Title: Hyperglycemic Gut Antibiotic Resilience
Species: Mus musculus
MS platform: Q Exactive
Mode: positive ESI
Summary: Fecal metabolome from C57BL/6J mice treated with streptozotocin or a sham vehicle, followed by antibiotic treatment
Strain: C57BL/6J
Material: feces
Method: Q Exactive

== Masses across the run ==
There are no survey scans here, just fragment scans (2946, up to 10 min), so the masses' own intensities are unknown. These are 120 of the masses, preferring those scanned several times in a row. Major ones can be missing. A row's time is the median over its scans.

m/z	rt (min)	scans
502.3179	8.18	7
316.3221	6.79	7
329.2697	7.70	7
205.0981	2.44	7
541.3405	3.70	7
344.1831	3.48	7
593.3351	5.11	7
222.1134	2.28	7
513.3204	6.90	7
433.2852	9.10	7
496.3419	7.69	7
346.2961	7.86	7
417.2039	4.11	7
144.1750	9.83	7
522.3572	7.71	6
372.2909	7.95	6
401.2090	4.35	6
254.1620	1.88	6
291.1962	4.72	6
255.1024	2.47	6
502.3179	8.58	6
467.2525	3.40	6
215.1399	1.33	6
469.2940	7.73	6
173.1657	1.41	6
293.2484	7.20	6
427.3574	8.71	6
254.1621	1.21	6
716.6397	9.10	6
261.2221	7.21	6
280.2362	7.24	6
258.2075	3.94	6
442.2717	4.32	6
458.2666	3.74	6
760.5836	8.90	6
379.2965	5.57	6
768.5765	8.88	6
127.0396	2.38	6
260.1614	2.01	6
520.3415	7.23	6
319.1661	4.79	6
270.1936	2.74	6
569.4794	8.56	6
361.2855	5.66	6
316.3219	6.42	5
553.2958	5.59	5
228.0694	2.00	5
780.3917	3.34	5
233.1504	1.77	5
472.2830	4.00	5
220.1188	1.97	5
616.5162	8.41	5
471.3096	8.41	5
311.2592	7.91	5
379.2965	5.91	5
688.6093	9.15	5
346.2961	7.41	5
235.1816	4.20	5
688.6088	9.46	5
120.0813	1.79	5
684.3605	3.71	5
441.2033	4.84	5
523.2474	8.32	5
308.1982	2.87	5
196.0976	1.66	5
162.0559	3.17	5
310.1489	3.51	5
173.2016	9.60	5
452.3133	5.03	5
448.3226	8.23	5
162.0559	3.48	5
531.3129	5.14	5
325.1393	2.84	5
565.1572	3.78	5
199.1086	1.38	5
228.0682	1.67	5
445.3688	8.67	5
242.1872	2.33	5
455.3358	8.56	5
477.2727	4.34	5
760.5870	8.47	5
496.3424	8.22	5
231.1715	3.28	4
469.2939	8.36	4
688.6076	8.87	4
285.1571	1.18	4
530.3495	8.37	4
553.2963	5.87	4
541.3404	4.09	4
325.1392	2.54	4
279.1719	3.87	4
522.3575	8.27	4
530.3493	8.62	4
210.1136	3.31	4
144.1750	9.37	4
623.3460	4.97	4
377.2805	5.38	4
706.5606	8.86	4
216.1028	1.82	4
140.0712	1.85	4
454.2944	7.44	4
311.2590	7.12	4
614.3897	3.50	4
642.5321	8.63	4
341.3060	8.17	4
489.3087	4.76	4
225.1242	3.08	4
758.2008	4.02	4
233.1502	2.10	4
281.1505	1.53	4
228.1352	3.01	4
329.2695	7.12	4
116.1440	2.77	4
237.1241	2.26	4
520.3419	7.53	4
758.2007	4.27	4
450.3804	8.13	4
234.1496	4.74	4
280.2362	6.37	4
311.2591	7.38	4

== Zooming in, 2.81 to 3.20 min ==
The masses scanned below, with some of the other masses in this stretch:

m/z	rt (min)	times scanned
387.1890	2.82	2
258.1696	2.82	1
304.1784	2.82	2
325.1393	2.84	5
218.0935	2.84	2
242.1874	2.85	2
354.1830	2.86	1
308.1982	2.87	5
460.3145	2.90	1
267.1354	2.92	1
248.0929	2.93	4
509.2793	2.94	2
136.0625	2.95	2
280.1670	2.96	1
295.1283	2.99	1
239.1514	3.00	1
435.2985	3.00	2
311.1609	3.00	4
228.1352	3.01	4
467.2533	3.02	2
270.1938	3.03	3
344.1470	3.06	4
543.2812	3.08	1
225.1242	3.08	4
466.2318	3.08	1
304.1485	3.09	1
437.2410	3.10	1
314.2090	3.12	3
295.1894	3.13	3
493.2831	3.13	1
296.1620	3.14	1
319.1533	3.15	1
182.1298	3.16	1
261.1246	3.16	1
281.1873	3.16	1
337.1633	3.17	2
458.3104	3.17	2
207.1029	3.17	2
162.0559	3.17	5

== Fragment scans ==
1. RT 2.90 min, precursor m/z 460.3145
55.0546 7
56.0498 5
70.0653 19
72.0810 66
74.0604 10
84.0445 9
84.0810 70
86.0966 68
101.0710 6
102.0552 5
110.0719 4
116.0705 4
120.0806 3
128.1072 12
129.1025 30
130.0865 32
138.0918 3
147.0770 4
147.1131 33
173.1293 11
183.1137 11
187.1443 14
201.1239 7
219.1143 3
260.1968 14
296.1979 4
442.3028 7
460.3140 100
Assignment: Likely formula C21H41N5O6 ([M+H]+, ion C21H42N5O6+). Confidence 0.90. Likely class: Polypeptides.
Structure candidates for C21H41N5O6 [M+H]+, most likely first:
- CC(C)CC(N)C(=O)NC(C(=O)NC(C(=O)NC(CCCCN)C(=O)O)C(C)C)C(C)O (in silico) 0.06
- CC(C)CC(NC(=O)C(NC(=O)C(N)C(C)C)C(C)O)C(=O)NC(CCCCN)C(=O)O (in silico) 0.04
- none of these 0.90
Fragment ions:
- 55.0546 C4H7+
- 56.0498 C3H6N+
- 70.0653 C4H8N+
- 72.0810 C4H10N+
- 74.0604 C3H8NO+
- 84.0445 C4H6NO+
- 84.0810 C5H10N+
- 86.0966 C5H12N+
- 101.0710 C4H9N2O+
- 102.0552 C4H8NO2+
- 110.0719 C5H8N3+
- 116.0705 C5H10NO2+
- 128.1072 C7H14NO+
- 129.1025 C6H13N2O+
- 130.0865 C6H12NO2+
- 138.0918 C8H12NO+
- 147.0770 C5H11N2O3+
- 147.1131 C6H15N2O2+
- 173.1293 C8H17N2O2+
- 183.1137 C9H15N2O2+
- 187.1443 C9H19N2O2+
- 201.1239 C9H17N2O3+
- 260.1968 C12H26N3O3+
- 296.1979 C15H26N3O3+
- 442.3028 C21H40N5O5+ (loss of H2O)
- 460.3140 C21H42N5O6+ precursor

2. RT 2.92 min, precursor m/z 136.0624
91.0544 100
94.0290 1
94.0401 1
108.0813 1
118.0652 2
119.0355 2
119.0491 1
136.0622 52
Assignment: Composition C5H6N5+; not identified further. Some main peaks are unassigned, so the spectrum may be mixed.

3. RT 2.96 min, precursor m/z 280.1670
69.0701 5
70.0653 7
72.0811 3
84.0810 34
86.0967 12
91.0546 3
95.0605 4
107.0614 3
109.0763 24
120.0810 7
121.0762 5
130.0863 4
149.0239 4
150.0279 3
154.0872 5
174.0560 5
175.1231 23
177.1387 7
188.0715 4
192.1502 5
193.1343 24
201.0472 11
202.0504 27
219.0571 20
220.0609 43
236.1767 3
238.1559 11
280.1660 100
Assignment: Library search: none. No formula scored well. Precursor loses C2H2O to 238.1559. By mass alone: 154.0872 C8H12NO2+, 121.0762 C7H9N2+, 120.0810 C8H10N+, 109.0763 C6H9N2+, 95.0605 C5H7N2+, 91.0546 C7H7+, 86.0967 C5H12N+, 84.0810 C5H10N+, 72.0811 C4H10N+, 70.0653 C4H8N+, 69.0701 C5H9+.

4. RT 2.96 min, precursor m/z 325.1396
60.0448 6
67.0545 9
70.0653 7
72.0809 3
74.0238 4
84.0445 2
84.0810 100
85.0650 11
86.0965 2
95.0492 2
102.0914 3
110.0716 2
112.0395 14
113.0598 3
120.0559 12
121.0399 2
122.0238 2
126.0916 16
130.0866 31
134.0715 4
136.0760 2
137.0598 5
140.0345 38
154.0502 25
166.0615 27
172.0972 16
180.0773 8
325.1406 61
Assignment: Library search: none. No formula scored well. By mass alone: 172.0972 C8H14NO3+, 154.0502 C7H8NO3+, 140.0345 C6H6NO3+, 130.0866 C6H12NO2+, 126.0916 C7H12NO+, 120.0559 C6H6N3+, 112.0395 C5H6NO2+, 85.0650 C5H9O+, 84.0810 C5H10N+, 70.0653 C4H8N+, 67.0545 C5H7+, 60.0448 C2H6NO+.

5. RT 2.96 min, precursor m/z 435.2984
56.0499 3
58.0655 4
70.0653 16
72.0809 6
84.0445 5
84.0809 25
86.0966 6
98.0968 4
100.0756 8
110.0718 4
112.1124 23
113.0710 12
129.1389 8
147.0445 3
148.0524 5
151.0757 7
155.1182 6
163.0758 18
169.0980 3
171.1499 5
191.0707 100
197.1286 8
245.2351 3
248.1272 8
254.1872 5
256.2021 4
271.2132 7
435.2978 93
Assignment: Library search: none. Candidate ion formulas, none certain: C23H39N4O4+ 0.55. Top candidate: [M+H]+ of C23H38N4O4. If C23H39N4O4+: fragments: 271.2132 C13H27N4O2+, 254.1872 C13H24N3O2+, 197.1286 C10H17N2O2+, 191.0707 C11H11O3+, 171.1499 C9H19N2O+, 163.0758 C10H11O2+, 155.1182 C8H15N2O+, 151.0757 C9H11O2+, 129.1389 C7H17N2+, 113.0710 C5H9N2O+, 112.1124 C7H14N+, 110.0718 C5H8N3+, 100.0756 C5H10NO+, 98.0968 C6H12N+, 86.0966 C5H12N+, 84.0809 C5H10N+, 84.0445 C4H6NO+, 72.0809 C4H10N+, 70.0653 C4H8N+.

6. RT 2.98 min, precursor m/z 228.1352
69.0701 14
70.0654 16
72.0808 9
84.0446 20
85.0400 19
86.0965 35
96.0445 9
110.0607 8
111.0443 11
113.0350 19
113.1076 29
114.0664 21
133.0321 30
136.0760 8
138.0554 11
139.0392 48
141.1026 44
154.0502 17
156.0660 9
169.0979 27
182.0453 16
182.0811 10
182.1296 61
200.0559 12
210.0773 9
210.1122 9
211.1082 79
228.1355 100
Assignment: Tentative composition C10H18N3O3+. Confidence 0.87.
Fragment ions:
- 69.0701 C5H9+
- 70.0654 C4H8N+
- 72.0808 C4H10N+
- 84.0446 C4H6NO+
- 85.0400 C3H5N2O+
- 86.0965 C5H12N+
- 96.0445 C5H6NO+
- 110.0607 C6H8NO+
- 111.0443 C6H7O2+
- 113.0350 C4H5N2O2+
- 113.1076 C6H13N2+
- 114.0664 C4H8N3O+
- 136.0760 C8H10NO+ (loss of C2H8N2O2)
- 138.0554 C7H8NO2+ (loss of C3H10N2O)
- 139.0392 C7H7O3+ (loss of C3H11N3)
- 141.1026 C7H13N2O+ (loss of C3H5NO2)
- 154.0502 C7H8NO3+ (loss of C3H10N2)
- 156.0660 C7H10NO3+ (loss of C3H8N2)
- 169.0979 C8H13N2O2+ (loss of C2H5NO)
- 182.0811 C9H12NO3+ (loss of CH6N2)
- 182.1296 C9H16N3O+ (loss of CH2O2)
- 211.1082 C10H15N2O3+ (loss of NH3)
- 228.1355 C10H18N3O3+ precursor

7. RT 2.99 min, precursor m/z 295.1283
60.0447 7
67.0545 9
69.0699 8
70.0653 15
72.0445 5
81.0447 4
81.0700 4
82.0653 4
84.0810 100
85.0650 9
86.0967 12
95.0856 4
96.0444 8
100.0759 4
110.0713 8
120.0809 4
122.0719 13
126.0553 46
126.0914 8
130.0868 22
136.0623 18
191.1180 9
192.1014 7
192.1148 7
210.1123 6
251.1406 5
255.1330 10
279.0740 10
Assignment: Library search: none. No formula scored well. By mass alone: 136.0623 C5H6N5+, 130.0868 C6H12NO2+, 126.0914 C7H12NO+, 126.0553 C6H8NO2+, 110.0713 C5H8N3+, 96.0444 C5H6NO+, 86.0967 C5H12N+, 85.0650 C5H9O+, 84.0810 C5H10N+, 72.0445 C3H6NO+, 70.0653 C4H8N+, 69.0699 C5H9+, 67.0545 C5H7+, 60.0447 C2H6NO+.

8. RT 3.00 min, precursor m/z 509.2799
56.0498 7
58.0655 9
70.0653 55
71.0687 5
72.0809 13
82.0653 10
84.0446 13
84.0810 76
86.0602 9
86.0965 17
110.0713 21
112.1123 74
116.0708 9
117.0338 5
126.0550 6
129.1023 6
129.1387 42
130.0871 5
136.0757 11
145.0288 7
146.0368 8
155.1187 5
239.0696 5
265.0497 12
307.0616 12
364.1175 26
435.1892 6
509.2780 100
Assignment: Tentative composition C28H37N4O5+. Confidence 0.69.
Fragment ions:
- 56.0498 C3H6N+
- 58.0655 C3H8N+
- 70.0653 C4H8N+
- 72.0809 C4H10N+
- 82.0653 C5H8N+
- 84.0446 C4H6NO+
- 84.0810 C5H10N+
- 86.0602 C4H8NO+
- 86.0965 C5H12N+
- 110.0713 C5H8N3+
- 112.1123 C7H14N+
- 116.0708 C5H10NO2+
- 117.0338 C8H5O+
- 126.0550 C6H8NO2+
- 129.1023 C6H13N2O+
- 129.1387 C7H17N2+
- 130.0871 C6H12NO2+
- 136.0757 C8H10NO+
- 145.0288 C9H5O2+
- 146.0368 C9H6O2+•
- 155.1187 C8H15N2O+
- 265.0497 C16H9O4+
- 307.0616 C18H11O5+
- 509.2780 C28H37N4O5+ precursor

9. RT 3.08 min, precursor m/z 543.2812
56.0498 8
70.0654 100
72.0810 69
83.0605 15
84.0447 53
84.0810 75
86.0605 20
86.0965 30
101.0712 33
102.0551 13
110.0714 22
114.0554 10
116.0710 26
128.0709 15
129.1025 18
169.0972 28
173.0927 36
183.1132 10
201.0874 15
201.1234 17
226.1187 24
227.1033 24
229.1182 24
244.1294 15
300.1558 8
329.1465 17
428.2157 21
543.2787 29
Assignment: Likely formula C23H38N6O9 ([M+H]+, ion C23H39N6O9+). Confidence 0.85.
Structure candidates for C23H38N6O9 [M+H]+, most likely first:
- CC(NC(=O)C(CCC(=O)O)NC(=O)C(N)C(C)C)C(=O)NC(CCC(N)=O)C(=O)N1CCCC1C(=O)O (in silico) 0.19
- none of these 0.81
Fragment ions:
- 56.0498 C3H6N+
- 70.0654 C4H8N+
- 72.0810 C4H10N+
- 83.0605 C4H7N2+
- 84.0447 C4H6NO+
- 84.0810 C5H10N+
- 86.0605 C4H8NO+
- 86.0965 C5H12N+
- 101.0712 C4H9N2O+
- 102.0551 C4H8NO2+
- 110.0714 C5H8N3+
- 114.0554 C5H8NO2+
- 116.0710 C5H10NO2+
- 128.0709 C6H10NO2+
- 129.1025 C6H13N2O+
- 169.0972 C8H13N2O2+
- 173.0927 C7H13N2O3+
- 183.1132 C9H15N2O2+
- 201.0874 C8H13N2O4+
- 201.1234 C9H17N2O3+
- 226.1187 C10H16N3O3+
- 227.1033 C10H15N2O4+
- 229.1182 C10H17N2O4+
- 244.1294 C10H18N3O4+
- 300.1558 C13H22N3O5+
- 329.1465 C13H21N4O6+
- 428.2157 C18H30N5O7+
- 543.2787 C23H39N6O9+ precursor

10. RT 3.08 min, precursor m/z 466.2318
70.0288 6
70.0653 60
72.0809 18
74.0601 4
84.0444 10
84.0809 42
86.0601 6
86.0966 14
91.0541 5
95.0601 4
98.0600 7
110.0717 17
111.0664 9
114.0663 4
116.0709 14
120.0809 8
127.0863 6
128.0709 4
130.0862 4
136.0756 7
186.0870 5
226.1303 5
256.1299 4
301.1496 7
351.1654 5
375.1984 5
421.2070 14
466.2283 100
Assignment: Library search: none. No formula scored well. By mass alone: 128.0709 C6H10NO2+, 120.0809 C8H10N+, 116.0709 C5H10NO2+, 114.0663 C4H8N3O+, 111.0664 C4H7N4+, 110.0717 C5H8N3+, 95.0601 C5H7N2+, 91.0541 C7H7+, 86.0966 C5H12N+, 86.0601 C4H8NO+, 84.0809 C5H10N+, 84.0444 C4H6NO+, 74.0601 C3H8NO+, 72.0809 C4H10N+, 70.0653 C4H8N+, 70.0288 C3H4NO+.

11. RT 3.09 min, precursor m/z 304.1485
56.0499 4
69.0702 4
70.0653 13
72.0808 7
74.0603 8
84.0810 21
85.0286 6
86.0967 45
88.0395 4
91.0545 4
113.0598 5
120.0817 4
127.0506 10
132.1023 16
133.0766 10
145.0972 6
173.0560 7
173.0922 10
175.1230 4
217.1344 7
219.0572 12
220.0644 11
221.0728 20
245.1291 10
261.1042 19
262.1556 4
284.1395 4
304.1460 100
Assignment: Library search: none. No formula scored well. By mass alone: 173.0922 C7H13N2O3+, 145.0972 C6H13N2O2+, 133.0766 C8H9N2+, 132.1023 C6H14NO2+, 120.0817 C8H10N+, 113.0598 C6H9O2+, 91.0545 C7H7+, 88.0395 C3H6NO2+, 86.0967 C5H12N+, 85.0286 C4H5O2+, 84.0810 C5H10N+, 74.0603 C3H8NO+, 72.0808 C4H10N+, 70.0653 C4H8N+, 69.0702 C5H9+, 56.0499 C3H6N+.

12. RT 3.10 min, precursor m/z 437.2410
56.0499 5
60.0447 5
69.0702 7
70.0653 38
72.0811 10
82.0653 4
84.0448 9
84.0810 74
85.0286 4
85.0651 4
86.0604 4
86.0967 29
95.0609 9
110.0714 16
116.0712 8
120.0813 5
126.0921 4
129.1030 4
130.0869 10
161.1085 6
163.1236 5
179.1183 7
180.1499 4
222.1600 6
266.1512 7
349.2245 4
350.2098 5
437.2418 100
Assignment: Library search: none. Candidate ion formulas, none certain: C21H33N4O6+ 0.28. By mass alone: 163.1236 C10H15N2+, 130.0869 C6H12NO2+, 129.1030 C6H13N2O+, 120.0813 C8H10N+, 116.0712 C5H10NO2+, 110.0714 C5H8N3+, 95.0609 C5H7N2+, 86.0967 C5H12N+, 86.0604 C4H8NO+, 85.0286 C4H5O2+, 84.0810 C5H10N+, 84.0448 C4H6NO+, 82.0653 C5H8N+, 72.0811 C4H10N+, 70.0653 C4H8N+, 69.0702 C5H9+, 60.0447 C2H6NO+, 56.0499 C3H6N+.

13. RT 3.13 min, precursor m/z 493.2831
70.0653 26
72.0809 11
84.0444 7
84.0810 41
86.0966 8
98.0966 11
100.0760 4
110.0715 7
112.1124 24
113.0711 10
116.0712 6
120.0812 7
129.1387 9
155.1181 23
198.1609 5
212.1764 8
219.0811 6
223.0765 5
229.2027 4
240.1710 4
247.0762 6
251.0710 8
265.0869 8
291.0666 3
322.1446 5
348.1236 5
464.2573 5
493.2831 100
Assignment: Tentatively O=C1CC2NCCCNCCCCN(CCCN1)C(=O)C1c3c(cccc32)OC1c1ccc(O)cc1 or a related isomer (C28H36N4O4, [M+H]+). Confidence 0.51.
Fragment ions:
- 70.0653 C4H8N+
- 72.0809 C4H10N+
- 84.0444 C4H6NO+
- 84.0810 C5H10N+
- 86.0966 C5H12N+
- 98.0966 C6H12N+
- 100.0760 C5H10NO+
- 110.0715 C5H8N3+
- 112.1124 C7H14N+
- 113.0711 C5H9N2O+
- 116.0712 C5H10NO2+
- 120.0812 C8H10N+
- 129.1387 C7H17N2+
- 155.1181 C8H15N2O+
- 198.1609 C10H20N3O+
- 212.1764 C11H22N3O+
- 219.0811 C16H11O+
- 223.0765 C15H11O2+
- 229.2027 C11H25N4O+
- 240.1710 C12H22N3O2+
- 247.0762 C17H11O2+
- 251.0710 C16H11O3+
- 265.0869 C17H13O3+
- 291.0666 C18H11O4+
- 322.1446 C20H20NO3+
- 348.1236 C21H18NO4+
- 464.2573 C27H34N3O4+ (loss of CH3N)
- 493.2831 C28H37N4O4+ precursor

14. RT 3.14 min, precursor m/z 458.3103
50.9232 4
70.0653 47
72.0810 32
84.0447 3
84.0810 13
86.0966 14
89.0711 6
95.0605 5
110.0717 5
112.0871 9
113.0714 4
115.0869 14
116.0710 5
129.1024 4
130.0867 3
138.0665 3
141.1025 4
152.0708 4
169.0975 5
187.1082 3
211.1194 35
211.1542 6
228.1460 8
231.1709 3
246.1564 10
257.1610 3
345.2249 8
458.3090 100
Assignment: Likely formula C20H39N7O5 ([M+H]+, ion C20H40N7O5+). Confidence 0.77.
Fragment ions:
- 70.0653 C4H8N+
- 72.0810 C4H10N+
- 84.0447 C4H6NO+
- 84.0810 C5H10N+
- 86.0966 C5H12N+
- 89.0711 C3H9N2O+
- 95.0605 C5H7N2+
- 110.0717 C5H8N3+
- 112.0871 C5H10N3+
- 113.0714 C5H9N2O+
- 115.0869 C5H11N2O+
- 116.0710 C5H10NO2+
- 129.1024 C6H13N2O+
- 130.0867 C6H12NO2+
- 138.0665 C6H8N3O+
- 141.1025 C7H13N2O+
- 152.0708 C8H10NO2+
- 169.0975 C8H13N2O2+
- 187.1082 C8H15N2O3+
- 211.1194 C9H15N4O2+
- 211.1542 C8H17N7+•
- 228.1460 C9H18N5O2+
- 231.1709 C11H23N2O3+
- 246.1564 C9H20N5O3+
- 257.1610 C11H21N4O3+
- 345.2249 C14H29N6O4+
- 458.3090 C20H40N7O5+ precursor

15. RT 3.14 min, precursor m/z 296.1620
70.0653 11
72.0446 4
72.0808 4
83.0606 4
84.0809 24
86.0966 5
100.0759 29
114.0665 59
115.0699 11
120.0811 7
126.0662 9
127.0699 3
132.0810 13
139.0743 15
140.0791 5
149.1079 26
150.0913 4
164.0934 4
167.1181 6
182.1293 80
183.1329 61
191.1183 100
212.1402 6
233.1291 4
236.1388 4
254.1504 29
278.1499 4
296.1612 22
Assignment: Tentative composition C14H22N3O4+. This spectrum alone may not be enough to confirm it. Confidence 0.58.
Fragment ions:
- 70.0653 C4H8N+
- 83.0606 C4H7N2+
- 84.0809 C5H10N+
- 86.0966 C5H12N+
- 100.0759 C5H10NO+
- 114.0665 C4H8N3O+
- 120.0811 C8H10N+
- 126.0662 C5H8N3O+
- 132.0810 C9H10N+
- 139.0743 C6H9N3O+•
- 149.1079 C9H13N2+
- 167.1181 C9H15N2O+
- 182.1293 C9H16N3O+
- 191.1183 C11H15N2O+
- 212.1402 C10H18N3O2+ (loss of C4H4O2)
- 254.1504 C12H20N3O3+ (loss of C2H2O)
- 296.1612 C14H22N3O4+ precursor

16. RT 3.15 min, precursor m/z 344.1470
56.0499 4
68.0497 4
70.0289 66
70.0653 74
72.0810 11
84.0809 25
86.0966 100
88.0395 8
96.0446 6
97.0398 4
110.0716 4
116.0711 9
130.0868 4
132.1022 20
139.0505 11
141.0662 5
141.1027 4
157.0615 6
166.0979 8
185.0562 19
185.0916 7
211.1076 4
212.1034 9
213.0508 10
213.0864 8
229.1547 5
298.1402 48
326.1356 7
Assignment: Tentative composition C14H22N3O7+. This ion alone may not settle the call. Confidence 0.70.
Fragment ions:
- 70.0289 C3H4NO+
- 70.0653 C4H8N+
- 72.0810 C4H10N+
- 84.0809 C5H10N+
- 86.0966 C5H12N+
- 88.0395 C3H6NO2+
- 96.0446 C5H6NO+
- 116.0711 C5H10NO2+
- 132.1022 C6H14NO2+
- 139.0505 C6H7N2O2+
- 141.0662 C6H9N2O2+
- 157.0615 C6H9N2O3+
- 166.0979 C8H12N3O+
- 185.0562 C7H9N2O4+
- 185.0916 C8H13N2O3+
- 212.1034 C9H14N3O3+
- 213.0508 C8H9N2O5+
- 229.1547 C11H21N2O3+
- 298.1402 C13H20N3O5+ (loss of CH2O2)
- 326.1356 C14H20N3O6+ (loss of H2O)

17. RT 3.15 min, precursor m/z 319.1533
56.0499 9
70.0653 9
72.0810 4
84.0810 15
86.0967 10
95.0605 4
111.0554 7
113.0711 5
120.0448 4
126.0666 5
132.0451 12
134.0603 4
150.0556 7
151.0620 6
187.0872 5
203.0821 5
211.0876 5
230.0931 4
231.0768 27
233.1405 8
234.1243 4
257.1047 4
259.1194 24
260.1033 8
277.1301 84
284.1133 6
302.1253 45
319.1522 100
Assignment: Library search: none. Candidate ion formulas, none certain: C14H19N6O3+ 0.59. Top candidate: [M+H]+ of C14H18N6O3. If C14H19N6O3+: fragment formulas: 302.1253 C14H16N5O3+, 277.1301 C13H17N4O3+, 260.1033 C13H14N3O3+, 259.1194 C13H15N4O2+, 257.1047 C13H13N4O2+, 234.1243 C12H16N3O2+, 233.1405 C12H17N4O+, 231.0768 C12H11N2O3+, 230.0931 C12H12N3O2+, 203.0821 C11H11N2O2+, 187.0872 C11H11N2O+, 151.0620 C6H7N4O+, 150.0556 C8H8NO2+, 134.0603 C8H8NO+, 132.0451 C8H6NO+, 126.0666 C5H8N3O+, 120.0448 C7H6NO+, 113.0711 C5H9N2O+, 111.0554 C5H7N2O+, 95.0605 C5H7N2+, 86.0967 C5H12N+, 84.0810 C5H10N+, 72.0810 C4H10N+, 70.0653 C4H8N+, 56.0499 C3H6N+. Precursor loses NH3 to 302.1253.

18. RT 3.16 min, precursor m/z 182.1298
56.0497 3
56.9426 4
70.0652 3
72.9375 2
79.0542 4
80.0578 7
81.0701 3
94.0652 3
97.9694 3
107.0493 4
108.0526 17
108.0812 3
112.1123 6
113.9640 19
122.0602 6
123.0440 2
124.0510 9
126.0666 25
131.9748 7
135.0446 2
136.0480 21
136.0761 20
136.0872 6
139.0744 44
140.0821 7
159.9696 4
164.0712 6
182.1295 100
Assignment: Likely formula C9H15N3O ([M+H]+, ion C9H16N3O+). A better scan would help confirm this. Confidence 0.84.
Fragment ions:
- 56.0497 C3H6N+
- 70.0652 C4H8N+
- 79.0542 C6H7+
- 81.0701 C6H9+
- 94.0652 C6H8N+ (loss of C3H8N2O)
- 107.0493 C7H7O+ (loss of C2H9N3)
- 108.0812 C7H10N+ (loss of C2H6N2O)
- 112.1123 C7H14N+ (loss of C2H2N2O)
- 122.0602 C7H8NO+ (loss of C2H8N2)
- 124.0510 C5H6N3O+ (loss of C4H10)
- 126.0666 C5H8N3O+ (loss of C4H8)
- 136.0761 C8H10NO+ (loss of CH6N2)
- 136.0872 C7H10N3+ (loss of C2H6O)
- 139.0744 C6H9N3O+•
- 140.0821 C6H10N3O+ (loss of C3H6)
- 182.1295 C9H16N3O+ precursor

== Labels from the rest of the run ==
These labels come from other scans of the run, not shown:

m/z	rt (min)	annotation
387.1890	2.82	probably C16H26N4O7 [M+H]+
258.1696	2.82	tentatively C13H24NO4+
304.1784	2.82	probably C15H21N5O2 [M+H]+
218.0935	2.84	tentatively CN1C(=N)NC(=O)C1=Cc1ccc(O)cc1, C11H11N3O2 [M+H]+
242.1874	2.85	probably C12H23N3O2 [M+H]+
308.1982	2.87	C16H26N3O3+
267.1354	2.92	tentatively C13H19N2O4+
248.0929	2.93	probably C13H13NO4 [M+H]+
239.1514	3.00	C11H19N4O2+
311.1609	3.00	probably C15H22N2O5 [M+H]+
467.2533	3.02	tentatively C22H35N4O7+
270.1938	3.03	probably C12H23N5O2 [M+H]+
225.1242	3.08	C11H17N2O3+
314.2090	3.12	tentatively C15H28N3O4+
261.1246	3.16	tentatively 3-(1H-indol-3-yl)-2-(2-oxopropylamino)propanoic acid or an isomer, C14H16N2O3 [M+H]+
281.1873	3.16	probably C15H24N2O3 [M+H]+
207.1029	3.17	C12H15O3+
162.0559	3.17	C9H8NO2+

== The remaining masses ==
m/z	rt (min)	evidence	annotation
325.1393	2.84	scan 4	unknown
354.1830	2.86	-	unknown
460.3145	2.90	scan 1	probably C21H41N5O6 [M+H]+
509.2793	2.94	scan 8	tentatively C28H37N4O5+
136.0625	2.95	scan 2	probably C5H6N5+ (the spectrum may be mixed)
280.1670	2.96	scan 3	unknown
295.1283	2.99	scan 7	unknown
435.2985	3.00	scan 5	unknown
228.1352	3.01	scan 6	tentatively C10H18N3O3+
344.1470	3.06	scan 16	tentatively C14H22N3O7+
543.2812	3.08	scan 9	probably C23H38N6O9 [M+H]+
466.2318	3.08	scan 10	unknown
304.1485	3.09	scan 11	unknown
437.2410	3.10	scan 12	unknown
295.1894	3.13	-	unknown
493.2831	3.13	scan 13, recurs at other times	tentatively O=C1CC2NCCCNCCCCN(CCCN1)C(=O)C1c3c(cccc32)OC1c1ccc(O)cc1 or an isomer, C28H36N4O4 [M+H]+ (perhaps background, or a peak's tail)
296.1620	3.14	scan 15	tentatively C14H22N3O4+
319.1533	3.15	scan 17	unknown
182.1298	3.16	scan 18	probably C9H15N3O [M+H]+
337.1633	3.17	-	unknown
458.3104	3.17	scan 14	probably C20H39N7O5 [M+H]+